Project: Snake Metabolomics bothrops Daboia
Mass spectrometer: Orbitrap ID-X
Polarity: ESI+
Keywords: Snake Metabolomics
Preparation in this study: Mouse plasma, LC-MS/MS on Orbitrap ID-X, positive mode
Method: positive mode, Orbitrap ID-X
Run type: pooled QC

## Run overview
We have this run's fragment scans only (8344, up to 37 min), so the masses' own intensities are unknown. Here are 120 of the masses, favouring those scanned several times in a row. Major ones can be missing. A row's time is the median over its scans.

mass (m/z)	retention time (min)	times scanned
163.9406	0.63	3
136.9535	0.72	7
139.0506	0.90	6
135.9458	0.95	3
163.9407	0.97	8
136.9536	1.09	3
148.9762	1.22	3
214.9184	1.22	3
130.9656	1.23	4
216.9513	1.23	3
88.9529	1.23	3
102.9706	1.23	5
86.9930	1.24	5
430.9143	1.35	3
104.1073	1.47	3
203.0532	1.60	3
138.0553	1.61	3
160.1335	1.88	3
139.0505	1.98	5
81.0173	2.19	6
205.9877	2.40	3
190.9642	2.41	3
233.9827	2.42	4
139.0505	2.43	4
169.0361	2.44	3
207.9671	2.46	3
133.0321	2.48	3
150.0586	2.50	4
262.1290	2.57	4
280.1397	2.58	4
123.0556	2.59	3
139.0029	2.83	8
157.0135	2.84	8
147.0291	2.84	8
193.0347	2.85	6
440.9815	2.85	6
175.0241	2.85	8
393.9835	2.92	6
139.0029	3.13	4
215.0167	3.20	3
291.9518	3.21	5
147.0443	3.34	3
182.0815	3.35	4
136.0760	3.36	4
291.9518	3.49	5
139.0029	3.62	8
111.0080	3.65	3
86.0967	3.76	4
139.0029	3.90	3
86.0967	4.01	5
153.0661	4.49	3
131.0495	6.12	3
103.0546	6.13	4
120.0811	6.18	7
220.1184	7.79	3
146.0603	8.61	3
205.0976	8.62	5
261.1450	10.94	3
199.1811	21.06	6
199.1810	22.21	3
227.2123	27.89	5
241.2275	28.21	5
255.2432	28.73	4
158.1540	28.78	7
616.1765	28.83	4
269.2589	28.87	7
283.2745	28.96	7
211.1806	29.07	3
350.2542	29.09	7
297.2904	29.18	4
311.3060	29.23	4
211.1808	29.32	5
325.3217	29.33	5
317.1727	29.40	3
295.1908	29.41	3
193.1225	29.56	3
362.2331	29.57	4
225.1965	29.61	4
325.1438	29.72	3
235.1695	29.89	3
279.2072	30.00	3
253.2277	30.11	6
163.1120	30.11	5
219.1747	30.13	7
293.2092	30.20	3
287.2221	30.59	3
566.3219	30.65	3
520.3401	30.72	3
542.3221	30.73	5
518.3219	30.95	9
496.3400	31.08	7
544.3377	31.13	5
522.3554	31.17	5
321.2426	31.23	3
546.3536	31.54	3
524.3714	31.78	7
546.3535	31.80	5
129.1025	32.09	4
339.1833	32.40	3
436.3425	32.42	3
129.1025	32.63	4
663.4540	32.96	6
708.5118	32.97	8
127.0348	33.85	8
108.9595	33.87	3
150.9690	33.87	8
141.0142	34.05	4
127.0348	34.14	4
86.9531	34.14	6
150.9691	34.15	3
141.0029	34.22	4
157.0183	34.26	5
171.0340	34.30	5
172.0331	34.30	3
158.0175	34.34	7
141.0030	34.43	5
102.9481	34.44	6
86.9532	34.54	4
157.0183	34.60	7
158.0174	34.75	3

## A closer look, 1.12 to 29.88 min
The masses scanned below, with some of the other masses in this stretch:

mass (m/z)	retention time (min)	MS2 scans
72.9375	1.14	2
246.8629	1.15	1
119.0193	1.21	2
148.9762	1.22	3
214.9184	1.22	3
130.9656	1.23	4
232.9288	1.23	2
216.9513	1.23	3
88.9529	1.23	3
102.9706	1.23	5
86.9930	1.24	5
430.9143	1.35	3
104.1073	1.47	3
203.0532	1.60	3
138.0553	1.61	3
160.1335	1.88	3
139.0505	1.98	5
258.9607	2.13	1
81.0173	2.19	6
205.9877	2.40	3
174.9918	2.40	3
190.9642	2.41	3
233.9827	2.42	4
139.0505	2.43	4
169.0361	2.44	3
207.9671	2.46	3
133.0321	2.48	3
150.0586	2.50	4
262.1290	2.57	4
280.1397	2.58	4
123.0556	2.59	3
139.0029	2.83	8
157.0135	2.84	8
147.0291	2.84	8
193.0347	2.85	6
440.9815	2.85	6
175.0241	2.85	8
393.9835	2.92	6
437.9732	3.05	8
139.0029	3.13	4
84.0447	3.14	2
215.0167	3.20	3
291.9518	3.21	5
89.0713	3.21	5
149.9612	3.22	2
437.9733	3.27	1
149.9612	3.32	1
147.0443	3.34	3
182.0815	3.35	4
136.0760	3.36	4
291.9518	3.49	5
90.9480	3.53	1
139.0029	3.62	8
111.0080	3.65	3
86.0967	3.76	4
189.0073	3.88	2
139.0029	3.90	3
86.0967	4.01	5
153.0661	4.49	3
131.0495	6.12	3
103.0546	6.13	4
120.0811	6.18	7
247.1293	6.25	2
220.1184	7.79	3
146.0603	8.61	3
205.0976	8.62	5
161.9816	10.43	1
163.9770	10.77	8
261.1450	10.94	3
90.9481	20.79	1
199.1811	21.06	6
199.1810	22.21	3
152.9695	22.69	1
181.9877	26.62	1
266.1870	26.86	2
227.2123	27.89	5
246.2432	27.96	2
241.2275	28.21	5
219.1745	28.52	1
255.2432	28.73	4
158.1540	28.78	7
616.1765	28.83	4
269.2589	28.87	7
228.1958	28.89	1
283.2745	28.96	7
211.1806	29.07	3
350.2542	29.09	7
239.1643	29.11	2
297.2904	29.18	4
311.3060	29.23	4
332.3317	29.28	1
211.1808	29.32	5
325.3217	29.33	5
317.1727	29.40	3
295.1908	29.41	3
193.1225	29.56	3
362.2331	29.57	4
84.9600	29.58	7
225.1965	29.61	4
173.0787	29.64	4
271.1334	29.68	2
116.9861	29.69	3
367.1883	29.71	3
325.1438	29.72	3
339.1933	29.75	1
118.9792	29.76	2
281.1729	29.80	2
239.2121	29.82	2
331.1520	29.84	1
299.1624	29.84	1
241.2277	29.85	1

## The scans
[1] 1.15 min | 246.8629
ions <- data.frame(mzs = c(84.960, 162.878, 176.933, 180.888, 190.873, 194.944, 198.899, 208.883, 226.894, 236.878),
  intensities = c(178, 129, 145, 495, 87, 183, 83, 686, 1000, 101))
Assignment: Reads as inorganic or metal-containing ion. Confidence 0.80.

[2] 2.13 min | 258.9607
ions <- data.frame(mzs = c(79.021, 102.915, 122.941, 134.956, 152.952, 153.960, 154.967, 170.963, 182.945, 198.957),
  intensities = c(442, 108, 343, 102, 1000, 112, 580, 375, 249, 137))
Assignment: Reads as inorganic or metal-containing ion. Confidence 0.80.

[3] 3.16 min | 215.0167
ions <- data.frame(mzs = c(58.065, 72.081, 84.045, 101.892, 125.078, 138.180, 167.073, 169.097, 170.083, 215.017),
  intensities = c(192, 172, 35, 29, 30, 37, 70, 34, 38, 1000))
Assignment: Tentative composition C6H8NaO7+.

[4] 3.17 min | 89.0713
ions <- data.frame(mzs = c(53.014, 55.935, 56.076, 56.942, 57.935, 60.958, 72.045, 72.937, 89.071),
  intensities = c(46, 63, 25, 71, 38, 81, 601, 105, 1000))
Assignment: Likely formula C3H8N2O ([M+H]+, ion C3H9N2O+). Confidence 0.82.
Peak assignments: 72.045 C3H6NO+ | 89.071 C3H9N2O+ (precursor)
Possible structures for C3H8N2O [M+H]+ (probability): 1,1-Dimethylurea, CN(C)C(N)=O: 0.15 | ethylurea, CCNC(N)=O: 0.08 | alaninamide, CC(N)C(N)=O: 0.06 | beta-alaninamide, NCCC(N)=O: 0.05 | not listed: 0.66

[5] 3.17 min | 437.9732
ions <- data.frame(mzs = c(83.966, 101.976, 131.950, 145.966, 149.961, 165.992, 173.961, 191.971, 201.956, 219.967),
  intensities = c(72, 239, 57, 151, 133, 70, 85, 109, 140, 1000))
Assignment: Reads as inorganic or metal-containing ion. Confidence 0.80.

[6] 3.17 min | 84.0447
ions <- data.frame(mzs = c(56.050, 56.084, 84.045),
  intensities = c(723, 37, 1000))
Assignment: Composition C4H6NO+; not identified further. This scan alone may not settle the call. Confidence 0.93.
Peak assignments: 56.050 C3H6N+ | 84.045 C4H6NO+ (precursor)

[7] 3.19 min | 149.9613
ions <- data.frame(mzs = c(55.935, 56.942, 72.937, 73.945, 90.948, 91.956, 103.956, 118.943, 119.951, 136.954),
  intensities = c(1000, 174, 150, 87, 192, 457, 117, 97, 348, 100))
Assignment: Reads as inorganic or metal-containing ion. Confidence 0.80.

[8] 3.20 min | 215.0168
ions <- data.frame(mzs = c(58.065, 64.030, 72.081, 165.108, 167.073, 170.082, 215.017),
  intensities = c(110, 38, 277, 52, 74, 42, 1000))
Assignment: Tentative composition C6H8NaO7+. Another ion of the same compound would help confirm this.

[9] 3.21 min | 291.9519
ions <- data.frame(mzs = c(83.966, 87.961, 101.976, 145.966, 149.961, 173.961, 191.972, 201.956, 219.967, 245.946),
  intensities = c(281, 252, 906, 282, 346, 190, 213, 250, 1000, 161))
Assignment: Reads as inorganic or metal-containing ion. Confidence 0.80.

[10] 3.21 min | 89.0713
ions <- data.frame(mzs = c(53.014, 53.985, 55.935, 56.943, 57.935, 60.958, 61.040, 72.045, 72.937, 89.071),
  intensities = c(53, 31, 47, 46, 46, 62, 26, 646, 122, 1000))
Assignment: Likely formula C3H8N2O ([M+H]+, ion C3H9N2O+). Confidence 0.82.
Peak assignments: 72.045 C3H6NO+ | 89.071 C3H9N2O+ (precursor)
Possible structures for C3H8N2O [M+H]+ (probability): 1,1-Dimethylurea, CN(C)C(N)=O: 0.15 | ethylurea, CCNC(N)=O: 0.08 | alaninamide, CC(N)C(N)=O: 0.06 | beta-alaninamide, NCCC(N)=O: 0.05 | not listed: 0.66

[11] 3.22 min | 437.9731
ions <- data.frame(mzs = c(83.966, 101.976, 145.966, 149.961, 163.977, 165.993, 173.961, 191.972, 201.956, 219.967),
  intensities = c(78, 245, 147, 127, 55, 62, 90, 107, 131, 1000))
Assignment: Reads as inorganic or metal-containing ion. Confidence 0.80.

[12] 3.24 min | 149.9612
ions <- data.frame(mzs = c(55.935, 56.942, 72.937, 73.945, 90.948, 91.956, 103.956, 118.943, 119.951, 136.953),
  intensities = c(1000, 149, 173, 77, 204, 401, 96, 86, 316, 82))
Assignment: Reads as inorganic or metal-containing ion. Confidence 0.80.

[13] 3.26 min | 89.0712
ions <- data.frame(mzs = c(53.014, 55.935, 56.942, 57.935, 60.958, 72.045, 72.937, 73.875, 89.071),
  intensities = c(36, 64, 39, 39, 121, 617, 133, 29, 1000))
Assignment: Likely formula C3H8N2O ([M+H]+, ion C3H9N2O+). Confidence 0.82.
Peak assignments: 72.045 C3H6NO+ | 89.071 C3H9N2O+ (precursor)
Possible structures for C3H8N2O [M+H]+ (probability): 1,1-Dimethylurea, CN(C)C(N)=O: 0.15 | ethylurea, CCNC(N)=O: 0.08 | alaninamide, CC(N)C(N)=O: 0.06 | beta-alaninamide, NCCC(N)=O: 0.05 | not listed: 0.66

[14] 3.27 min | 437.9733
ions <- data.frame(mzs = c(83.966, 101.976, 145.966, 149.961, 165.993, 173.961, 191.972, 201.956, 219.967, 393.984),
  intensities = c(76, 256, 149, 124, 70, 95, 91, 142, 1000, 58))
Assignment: Reads as inorganic or metal-containing ion. Confidence 0.80.

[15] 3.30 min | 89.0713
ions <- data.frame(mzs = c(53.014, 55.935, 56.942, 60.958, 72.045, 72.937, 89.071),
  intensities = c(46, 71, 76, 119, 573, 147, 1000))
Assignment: Likely formula C3H8N2O ([M+H]+, ion C3H9N2O+). Confidence 0.82.
Peak assignments: 72.045 C3H6NO+ | 89.071 C3H9N2O+ (precursor)
Possible structures for C3H8N2O [M+H]+ (probability): 1,1-Dimethylurea, CN(C)C(N)=O: 0.15 | ethylurea, CCNC(N)=O: 0.08 | alaninamide, CC(N)C(N)=O: 0.06 | beta-alaninamide, NCCC(N)=O: 0.05 | not listed: 0.66

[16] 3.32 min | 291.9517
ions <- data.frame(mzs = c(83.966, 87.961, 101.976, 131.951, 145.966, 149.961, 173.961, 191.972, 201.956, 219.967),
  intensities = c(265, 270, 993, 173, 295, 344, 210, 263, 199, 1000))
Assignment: Reads as inorganic or metal-containing ion. Confidence 0.80.

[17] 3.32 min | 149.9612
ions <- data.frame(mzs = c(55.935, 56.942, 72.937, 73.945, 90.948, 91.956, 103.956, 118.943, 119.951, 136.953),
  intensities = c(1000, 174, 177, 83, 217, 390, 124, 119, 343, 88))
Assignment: Reads as inorganic or metal-containing ion. Confidence 0.80.

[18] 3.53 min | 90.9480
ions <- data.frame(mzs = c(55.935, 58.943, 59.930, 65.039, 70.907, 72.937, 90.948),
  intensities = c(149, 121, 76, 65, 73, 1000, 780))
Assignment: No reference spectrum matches. No formula scored well. Mass differences fit H2O to 72.937.

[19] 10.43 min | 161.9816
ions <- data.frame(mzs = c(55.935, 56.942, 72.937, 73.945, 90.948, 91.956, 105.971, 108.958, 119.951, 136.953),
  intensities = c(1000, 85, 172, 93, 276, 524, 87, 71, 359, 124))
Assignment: Reads as inorganic or metal-containing ion. Confidence 0.80.

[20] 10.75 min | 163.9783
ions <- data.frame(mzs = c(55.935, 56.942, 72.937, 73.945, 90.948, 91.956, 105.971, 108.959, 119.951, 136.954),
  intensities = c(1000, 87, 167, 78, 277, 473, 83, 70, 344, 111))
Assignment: Reads as inorganic or metal-containing ion. Confidence 0.80.

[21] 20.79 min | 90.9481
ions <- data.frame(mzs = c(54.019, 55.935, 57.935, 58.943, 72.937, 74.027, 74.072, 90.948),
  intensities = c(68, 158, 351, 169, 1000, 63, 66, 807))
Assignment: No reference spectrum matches. No formula scored well. Mass differences fit H2O to 72.937.

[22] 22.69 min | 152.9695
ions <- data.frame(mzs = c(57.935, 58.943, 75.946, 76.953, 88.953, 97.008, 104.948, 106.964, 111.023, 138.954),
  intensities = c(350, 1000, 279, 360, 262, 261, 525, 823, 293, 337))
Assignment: Reads as inorganic or metal-containing ion. Confidence 0.80.

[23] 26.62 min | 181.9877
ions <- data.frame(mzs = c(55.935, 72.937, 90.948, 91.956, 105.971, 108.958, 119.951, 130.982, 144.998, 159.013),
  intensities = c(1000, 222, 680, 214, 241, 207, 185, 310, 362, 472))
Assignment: Reads as inorganic or metal-containing ion. Confidence 0.80.

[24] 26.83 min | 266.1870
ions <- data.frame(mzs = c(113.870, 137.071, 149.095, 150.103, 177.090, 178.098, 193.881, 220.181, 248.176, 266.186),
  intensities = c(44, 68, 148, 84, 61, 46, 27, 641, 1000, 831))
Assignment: Likely formula C14H23N3O2 ([M+H]+, ion C14H24N3O2+). Confidence 0.91.
Peak assignments: 137.071 C7H9N2O+ | 149.095 C8H11N3+• | 150.103 C8H12N3+ | 178.098 C9H12N3O+ | 220.181 C13H22N3+ | 248.176 C14H22N3O+ | 266.186 C14H24N3O2+ (precursor)

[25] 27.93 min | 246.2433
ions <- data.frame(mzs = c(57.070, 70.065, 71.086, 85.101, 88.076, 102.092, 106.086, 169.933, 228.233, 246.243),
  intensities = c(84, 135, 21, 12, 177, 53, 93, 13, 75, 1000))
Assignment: Composition C14H32NO2+; not identified further. Confidence 1.00.
Peak assignments: 57.070 C4H9+ | 71.086 C5H11+ | 85.101 C6H13+ | 228.233 C14H30NO+ | 246.243 C14H32NO2+ (precursor)

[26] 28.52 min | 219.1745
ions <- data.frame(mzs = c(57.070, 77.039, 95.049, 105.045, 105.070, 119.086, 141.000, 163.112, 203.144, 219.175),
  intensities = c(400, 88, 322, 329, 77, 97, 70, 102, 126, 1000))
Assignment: Likely formula C15H22O ([M+H]+, ion C15H23O+). Confidence 0.90.
Peak assignments: 57.070 C4H9+ | 77.039 C6H5+ | 95.049 C6H7O+ | 105.070 C8H9+ | 119.086 C9H11+ | 163.112 C11H15O+ | 203.144 C14H19O+ | 219.175 C15H23O+ (precursor)
Possible structures (probability): 3,5-Di-tert-butylbenzaldehyde, CC(C)(C)c1cc(C=O)cc(C(C)(C)C)c1 as [M+H]+: 0.17 | 3,5-Di-tert-butyl-4-hydroxybenzyl alcohol, CC(C)(C)c1cc(CO)cc(C(C)(C)C)c1O as [M+H-H2O]+: 0.03 | not listed: 0.80

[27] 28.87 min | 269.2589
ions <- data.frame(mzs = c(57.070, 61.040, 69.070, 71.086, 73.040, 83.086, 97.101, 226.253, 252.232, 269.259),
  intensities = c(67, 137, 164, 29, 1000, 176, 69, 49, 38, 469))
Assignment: Likely formula C16H32N2O ([M+H]+, ion C16H33N2O+). Confidence 0.82.
Peak assignments: 57.070 C4H9+ | 69.070 C5H9+ | 73.040 C2H5N2O+ | 83.086 C6H11+ | 97.101 C7H13+ | 226.253 C15H32N+ | 269.259 C16H33N2O+ (precursor)

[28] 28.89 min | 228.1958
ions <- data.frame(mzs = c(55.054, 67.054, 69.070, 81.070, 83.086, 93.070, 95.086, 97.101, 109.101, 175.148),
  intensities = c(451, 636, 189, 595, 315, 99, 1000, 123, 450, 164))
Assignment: Composition C13H26NO2+; not identified further. Confidence 1.00.
Peak assignments: 55.054 C4H7+ | 67.054 C5H7+ | 69.070 C5H9+ | 81.070 C6H9+ | 83.086 C6H11+ | 93.070 C7H9+ | 95.086 C7H11+ | 97.101 C7H13+ | 109.101 C8H13+ | 175.148 C13H19+

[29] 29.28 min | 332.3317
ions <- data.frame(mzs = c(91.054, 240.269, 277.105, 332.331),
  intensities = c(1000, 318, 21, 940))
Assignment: [M]+ of C23H42N; a weak lead is Benzyl-dimethyl-tetradecylammonium, CCCCCCCCCCCCCC[N+](C)(C)Cc1ccccc1 or something close to it. Confidence 0.58. Class: Benzene and substituted derivatives.
Peak assignments: 91.054 C7H7+ | 240.269 C16H34N+ | 332.331 C23H42N+ (precursor)

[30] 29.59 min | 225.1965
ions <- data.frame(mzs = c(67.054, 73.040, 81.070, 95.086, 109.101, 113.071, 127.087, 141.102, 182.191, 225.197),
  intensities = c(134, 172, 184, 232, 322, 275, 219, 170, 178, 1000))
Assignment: Likely formula C13H24N2O ([M+H]+, ion C13H25N2O+). Confidence 0.86.
Peak assignments: 67.054 C5H7+ | 73.040 C2H5N2O+ | 81.070 C6H9+ | 95.086 C7H11+ | 109.101 C8H13+ | 113.071 C5H9N2O+ | 127.087 C6H11N2O+ | 141.102 C7H13N2O+ | 182.191 C12H24N+ | 225.197 C13H25N2O+ (precursor)

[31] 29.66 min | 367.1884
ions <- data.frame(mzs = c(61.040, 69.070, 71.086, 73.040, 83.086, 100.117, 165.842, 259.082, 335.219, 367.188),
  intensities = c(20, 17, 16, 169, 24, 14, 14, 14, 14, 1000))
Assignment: Composition C21H28NaO4+; not identified further. Another ion of the same compound would help confirm this.

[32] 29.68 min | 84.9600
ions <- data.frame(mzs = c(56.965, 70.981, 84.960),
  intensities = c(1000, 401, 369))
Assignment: Likely calcium adduct ion: CaCHO2+. Confidence 0.93.

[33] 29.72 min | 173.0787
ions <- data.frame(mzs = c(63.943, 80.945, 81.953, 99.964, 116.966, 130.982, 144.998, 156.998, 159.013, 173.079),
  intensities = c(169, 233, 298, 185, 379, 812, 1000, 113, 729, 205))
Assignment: Tentative composition C6H14NaO4+. Much of the strong signal is not assigned to this ion.

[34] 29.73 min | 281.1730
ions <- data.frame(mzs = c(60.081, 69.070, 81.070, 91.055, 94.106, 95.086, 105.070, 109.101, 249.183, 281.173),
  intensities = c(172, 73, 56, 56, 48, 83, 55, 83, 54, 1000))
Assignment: Tentative composition C14H26NaO4+. This scan alone may not settle the call.

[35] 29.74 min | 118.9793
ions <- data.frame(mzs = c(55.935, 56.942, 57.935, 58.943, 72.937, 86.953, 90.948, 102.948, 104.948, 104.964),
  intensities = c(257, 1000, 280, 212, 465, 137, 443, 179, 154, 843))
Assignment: Reads as inorganic or metal-containing ion. Confidence 0.80.

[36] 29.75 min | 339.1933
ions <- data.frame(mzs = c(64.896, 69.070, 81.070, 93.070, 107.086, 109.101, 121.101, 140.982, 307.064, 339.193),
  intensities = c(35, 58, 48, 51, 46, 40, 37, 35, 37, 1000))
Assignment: Tentative composition C20H28NaO3+. This scan alone may not settle the call. Confidence 0.69.
Peak assignments: 69.070 C5H9+ | 81.070 C6H9+ | 93.070 C7H9+ | 107.086 C8H11+ | 109.101 C8H13+ | 121.101 C9H13+ | 339.193 C20H28NaO3+ (precursor)

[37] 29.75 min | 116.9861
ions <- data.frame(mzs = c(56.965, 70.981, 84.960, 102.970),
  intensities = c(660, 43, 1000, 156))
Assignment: Reads as inorganic or metal-containing ion. Confidence 0.80.

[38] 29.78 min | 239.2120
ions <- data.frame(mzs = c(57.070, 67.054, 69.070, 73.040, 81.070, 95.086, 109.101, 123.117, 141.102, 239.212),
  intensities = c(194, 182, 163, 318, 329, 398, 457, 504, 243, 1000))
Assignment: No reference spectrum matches. Tentative formulas, best first: C14H27N2O+, score 0.44.

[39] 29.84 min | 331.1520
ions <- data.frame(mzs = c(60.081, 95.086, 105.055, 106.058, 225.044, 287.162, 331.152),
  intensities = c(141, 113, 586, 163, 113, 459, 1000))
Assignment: Tentative composition C17H24NaO5+. Confidence 0.51.
Peak assignments: 95.086 C7H11+ | 105.055 C4H9O3+ | 287.162 C16H24NaO3+ | 331.152 C17H24NaO5+ (precursor)

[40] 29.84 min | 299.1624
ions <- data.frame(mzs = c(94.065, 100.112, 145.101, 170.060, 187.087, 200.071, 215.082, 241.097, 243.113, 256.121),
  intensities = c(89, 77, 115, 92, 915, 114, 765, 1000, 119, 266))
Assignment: Composition C17H24NaO3+; not identified further. Another ion of the same compound would help confirm this.

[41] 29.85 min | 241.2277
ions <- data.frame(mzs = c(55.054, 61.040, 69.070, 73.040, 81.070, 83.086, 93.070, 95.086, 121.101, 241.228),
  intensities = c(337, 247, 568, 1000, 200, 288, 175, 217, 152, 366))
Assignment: Tentative composition C14H29N2O+. Confidence 0.76.
Peak assignments: 55.054 C4H7+ | 69.070 C5H9+ | 73.040 C2H5N2O+ | 81.070 C6H9+ | 83.086 C6H11+ | 93.070 C7H9+ | 95.086 C7H11+ | 121.101 C9H13+ | 241.228 C14H29N2O+ (precursor)

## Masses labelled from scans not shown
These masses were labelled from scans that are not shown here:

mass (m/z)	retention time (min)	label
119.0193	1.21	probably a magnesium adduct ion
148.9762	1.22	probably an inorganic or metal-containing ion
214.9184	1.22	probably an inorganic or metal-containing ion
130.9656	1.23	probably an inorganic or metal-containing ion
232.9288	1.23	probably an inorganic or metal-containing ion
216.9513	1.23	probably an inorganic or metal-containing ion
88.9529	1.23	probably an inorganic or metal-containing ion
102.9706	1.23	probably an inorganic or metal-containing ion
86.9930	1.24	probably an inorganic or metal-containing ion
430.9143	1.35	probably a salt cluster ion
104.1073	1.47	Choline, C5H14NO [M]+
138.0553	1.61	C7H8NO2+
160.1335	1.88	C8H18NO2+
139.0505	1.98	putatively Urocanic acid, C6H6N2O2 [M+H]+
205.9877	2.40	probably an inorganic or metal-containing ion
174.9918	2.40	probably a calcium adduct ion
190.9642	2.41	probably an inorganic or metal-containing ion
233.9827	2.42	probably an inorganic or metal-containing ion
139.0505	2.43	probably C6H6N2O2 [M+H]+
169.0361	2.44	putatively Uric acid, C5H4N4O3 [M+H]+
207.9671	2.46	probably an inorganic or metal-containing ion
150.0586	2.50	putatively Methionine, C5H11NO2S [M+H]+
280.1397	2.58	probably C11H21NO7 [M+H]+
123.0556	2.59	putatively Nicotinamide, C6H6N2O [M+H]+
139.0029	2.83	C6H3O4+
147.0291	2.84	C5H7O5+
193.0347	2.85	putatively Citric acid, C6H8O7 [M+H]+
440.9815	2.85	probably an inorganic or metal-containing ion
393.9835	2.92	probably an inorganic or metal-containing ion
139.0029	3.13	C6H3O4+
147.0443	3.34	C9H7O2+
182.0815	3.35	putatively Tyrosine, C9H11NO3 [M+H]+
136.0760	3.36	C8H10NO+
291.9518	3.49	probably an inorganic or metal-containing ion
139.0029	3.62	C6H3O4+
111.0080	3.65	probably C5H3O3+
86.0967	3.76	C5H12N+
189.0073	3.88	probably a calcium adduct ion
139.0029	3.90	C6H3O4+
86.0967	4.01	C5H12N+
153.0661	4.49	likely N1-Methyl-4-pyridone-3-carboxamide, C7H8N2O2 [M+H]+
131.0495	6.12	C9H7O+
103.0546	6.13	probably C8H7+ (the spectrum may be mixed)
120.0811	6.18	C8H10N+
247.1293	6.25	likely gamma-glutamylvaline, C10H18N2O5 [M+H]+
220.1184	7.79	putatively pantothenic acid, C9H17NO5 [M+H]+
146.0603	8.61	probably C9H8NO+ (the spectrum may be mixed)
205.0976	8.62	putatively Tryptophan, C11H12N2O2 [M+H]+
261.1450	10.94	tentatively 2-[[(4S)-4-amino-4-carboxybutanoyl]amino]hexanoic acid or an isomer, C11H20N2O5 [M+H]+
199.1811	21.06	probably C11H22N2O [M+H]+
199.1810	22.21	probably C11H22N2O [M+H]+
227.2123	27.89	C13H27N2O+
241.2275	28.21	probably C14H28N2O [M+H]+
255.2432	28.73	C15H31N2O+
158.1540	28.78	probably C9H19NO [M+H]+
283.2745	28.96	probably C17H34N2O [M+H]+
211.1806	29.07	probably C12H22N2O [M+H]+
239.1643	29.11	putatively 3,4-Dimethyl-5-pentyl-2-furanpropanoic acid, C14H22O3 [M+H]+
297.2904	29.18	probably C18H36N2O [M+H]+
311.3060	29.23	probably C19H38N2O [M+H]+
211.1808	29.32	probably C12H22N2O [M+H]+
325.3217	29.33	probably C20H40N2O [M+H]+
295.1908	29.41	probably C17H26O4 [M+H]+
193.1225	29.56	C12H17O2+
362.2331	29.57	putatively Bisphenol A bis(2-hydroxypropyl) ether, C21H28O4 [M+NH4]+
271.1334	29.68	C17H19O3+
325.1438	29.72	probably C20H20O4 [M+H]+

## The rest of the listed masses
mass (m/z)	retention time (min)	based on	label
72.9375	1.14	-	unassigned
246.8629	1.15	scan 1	probably an inorganic or metal-containing ion
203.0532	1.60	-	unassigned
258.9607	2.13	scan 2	probably an inorganic or metal-containing ion
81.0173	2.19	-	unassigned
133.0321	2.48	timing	probably [M+H-NH3]+ of the molecule that gives 150.0586 (putatively Methionine)
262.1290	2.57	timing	probably [M+H-H2O]+ of the molecule that gives 280.1397 (C11H21NO7)
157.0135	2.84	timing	probably [M+H-2H2O]+ of the molecule that gives 193.0347 (putatively Citric acid)
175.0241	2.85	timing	probably [M+H-H2O]+ of the molecule that gives 193.0347 (putatively Citric acid)
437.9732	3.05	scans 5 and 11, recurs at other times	probably an inorganic or metal-containing ion (perhaps background, or a peak's tail)
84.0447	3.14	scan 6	probably C4H6NO+
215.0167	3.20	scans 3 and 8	tentatively C6H8NaO7+
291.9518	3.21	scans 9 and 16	probably an inorganic or metal-containing ion
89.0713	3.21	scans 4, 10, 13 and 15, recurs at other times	probably C3H8N2O [M+H]+ (perhaps background, or a peak's tail)
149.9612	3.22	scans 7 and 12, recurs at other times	probably an inorganic or metal-containing ion (perhaps background, or a peak's tail)
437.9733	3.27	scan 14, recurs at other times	probably an inorganic or metal-containing ion (perhaps background, or a peak's tail)
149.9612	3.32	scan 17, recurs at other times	probably an inorganic or metal-containing ion (perhaps background, or a peak's tail)
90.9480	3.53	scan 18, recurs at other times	unassigned (perhaps background, or a peak's tail)
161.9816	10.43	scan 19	probably an inorganic or metal-containing ion
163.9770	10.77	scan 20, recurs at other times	probably an inorganic or metal-containing ion (perhaps background, or a peak's tail)
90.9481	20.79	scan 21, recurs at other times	unassigned (perhaps background, or a peak's tail)
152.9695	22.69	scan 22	probably an inorganic or metal-containing ion
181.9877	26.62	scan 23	probably an inorganic or metal-containing ion
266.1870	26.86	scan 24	probably C14H23N3O2 [M+H]+
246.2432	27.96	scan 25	C14H32NO2+
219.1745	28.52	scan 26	probably C15H22O [M+H]+
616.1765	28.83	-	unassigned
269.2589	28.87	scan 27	probably C16H32N2O [M+H]+
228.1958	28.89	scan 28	C13H26NO2+
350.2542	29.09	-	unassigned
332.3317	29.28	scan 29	tentatively Benzyl-dimethyl-tetradecylammonium or an isomer, C23H42N [M]+, usually a lab contaminant
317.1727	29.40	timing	probably [M+Na]+ of the molecule that gives 295.1908 (C17H26O4)
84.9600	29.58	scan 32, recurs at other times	probably a calcium adduct ion (perhaps background, or a peak's tail)
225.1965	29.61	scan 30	probably C13H24N2O [M+H]+
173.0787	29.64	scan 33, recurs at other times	tentatively C6H14NaO4+ (the spectrum may be mixed) (perhaps background, or a peak's tail)
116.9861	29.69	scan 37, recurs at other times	probably an inorganic or metal-containing ion (perhaps background, or a peak's tail)
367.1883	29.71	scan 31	probably C21H28NaO4+
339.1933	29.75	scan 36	tentatively C20H28NaO3+
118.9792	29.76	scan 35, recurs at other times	probably an inorganic or metal-containing ion (perhaps background, or a peak's tail)
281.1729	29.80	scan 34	tentatively C14H26NaO4+
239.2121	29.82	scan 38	unassigned
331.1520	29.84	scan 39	tentatively C17H24NaO5+
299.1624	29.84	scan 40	probably C17H24NaO3+
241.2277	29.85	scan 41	tentatively C14H29N2O+

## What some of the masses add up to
- At 2.50 min, 2 masses probably come from one molecule, putatively Methionine (C5H11NO2S): 150.0586 [M+H]+ and 133.0321 [M+H-NH3]+.
- At 2.58 min, 2 masses probably come from one molecule, C11H21NO7: 280.1397 [M+H]+ and 262.1290 [M+H-H2O]+.
- At 2.85 min, 3 masses probably come from one molecule, putatively Citric acid (C6H8O7): 193.0347 [M+H]+, 175.0241 [M+H-H2O]+ and 157.0135 [M+H-2H2O]+.
- At 29.41 min, 2 masses probably come from one molecule, C17H26O4: 295.1908 [M+H]+ and 317.1727 [M+Na]+.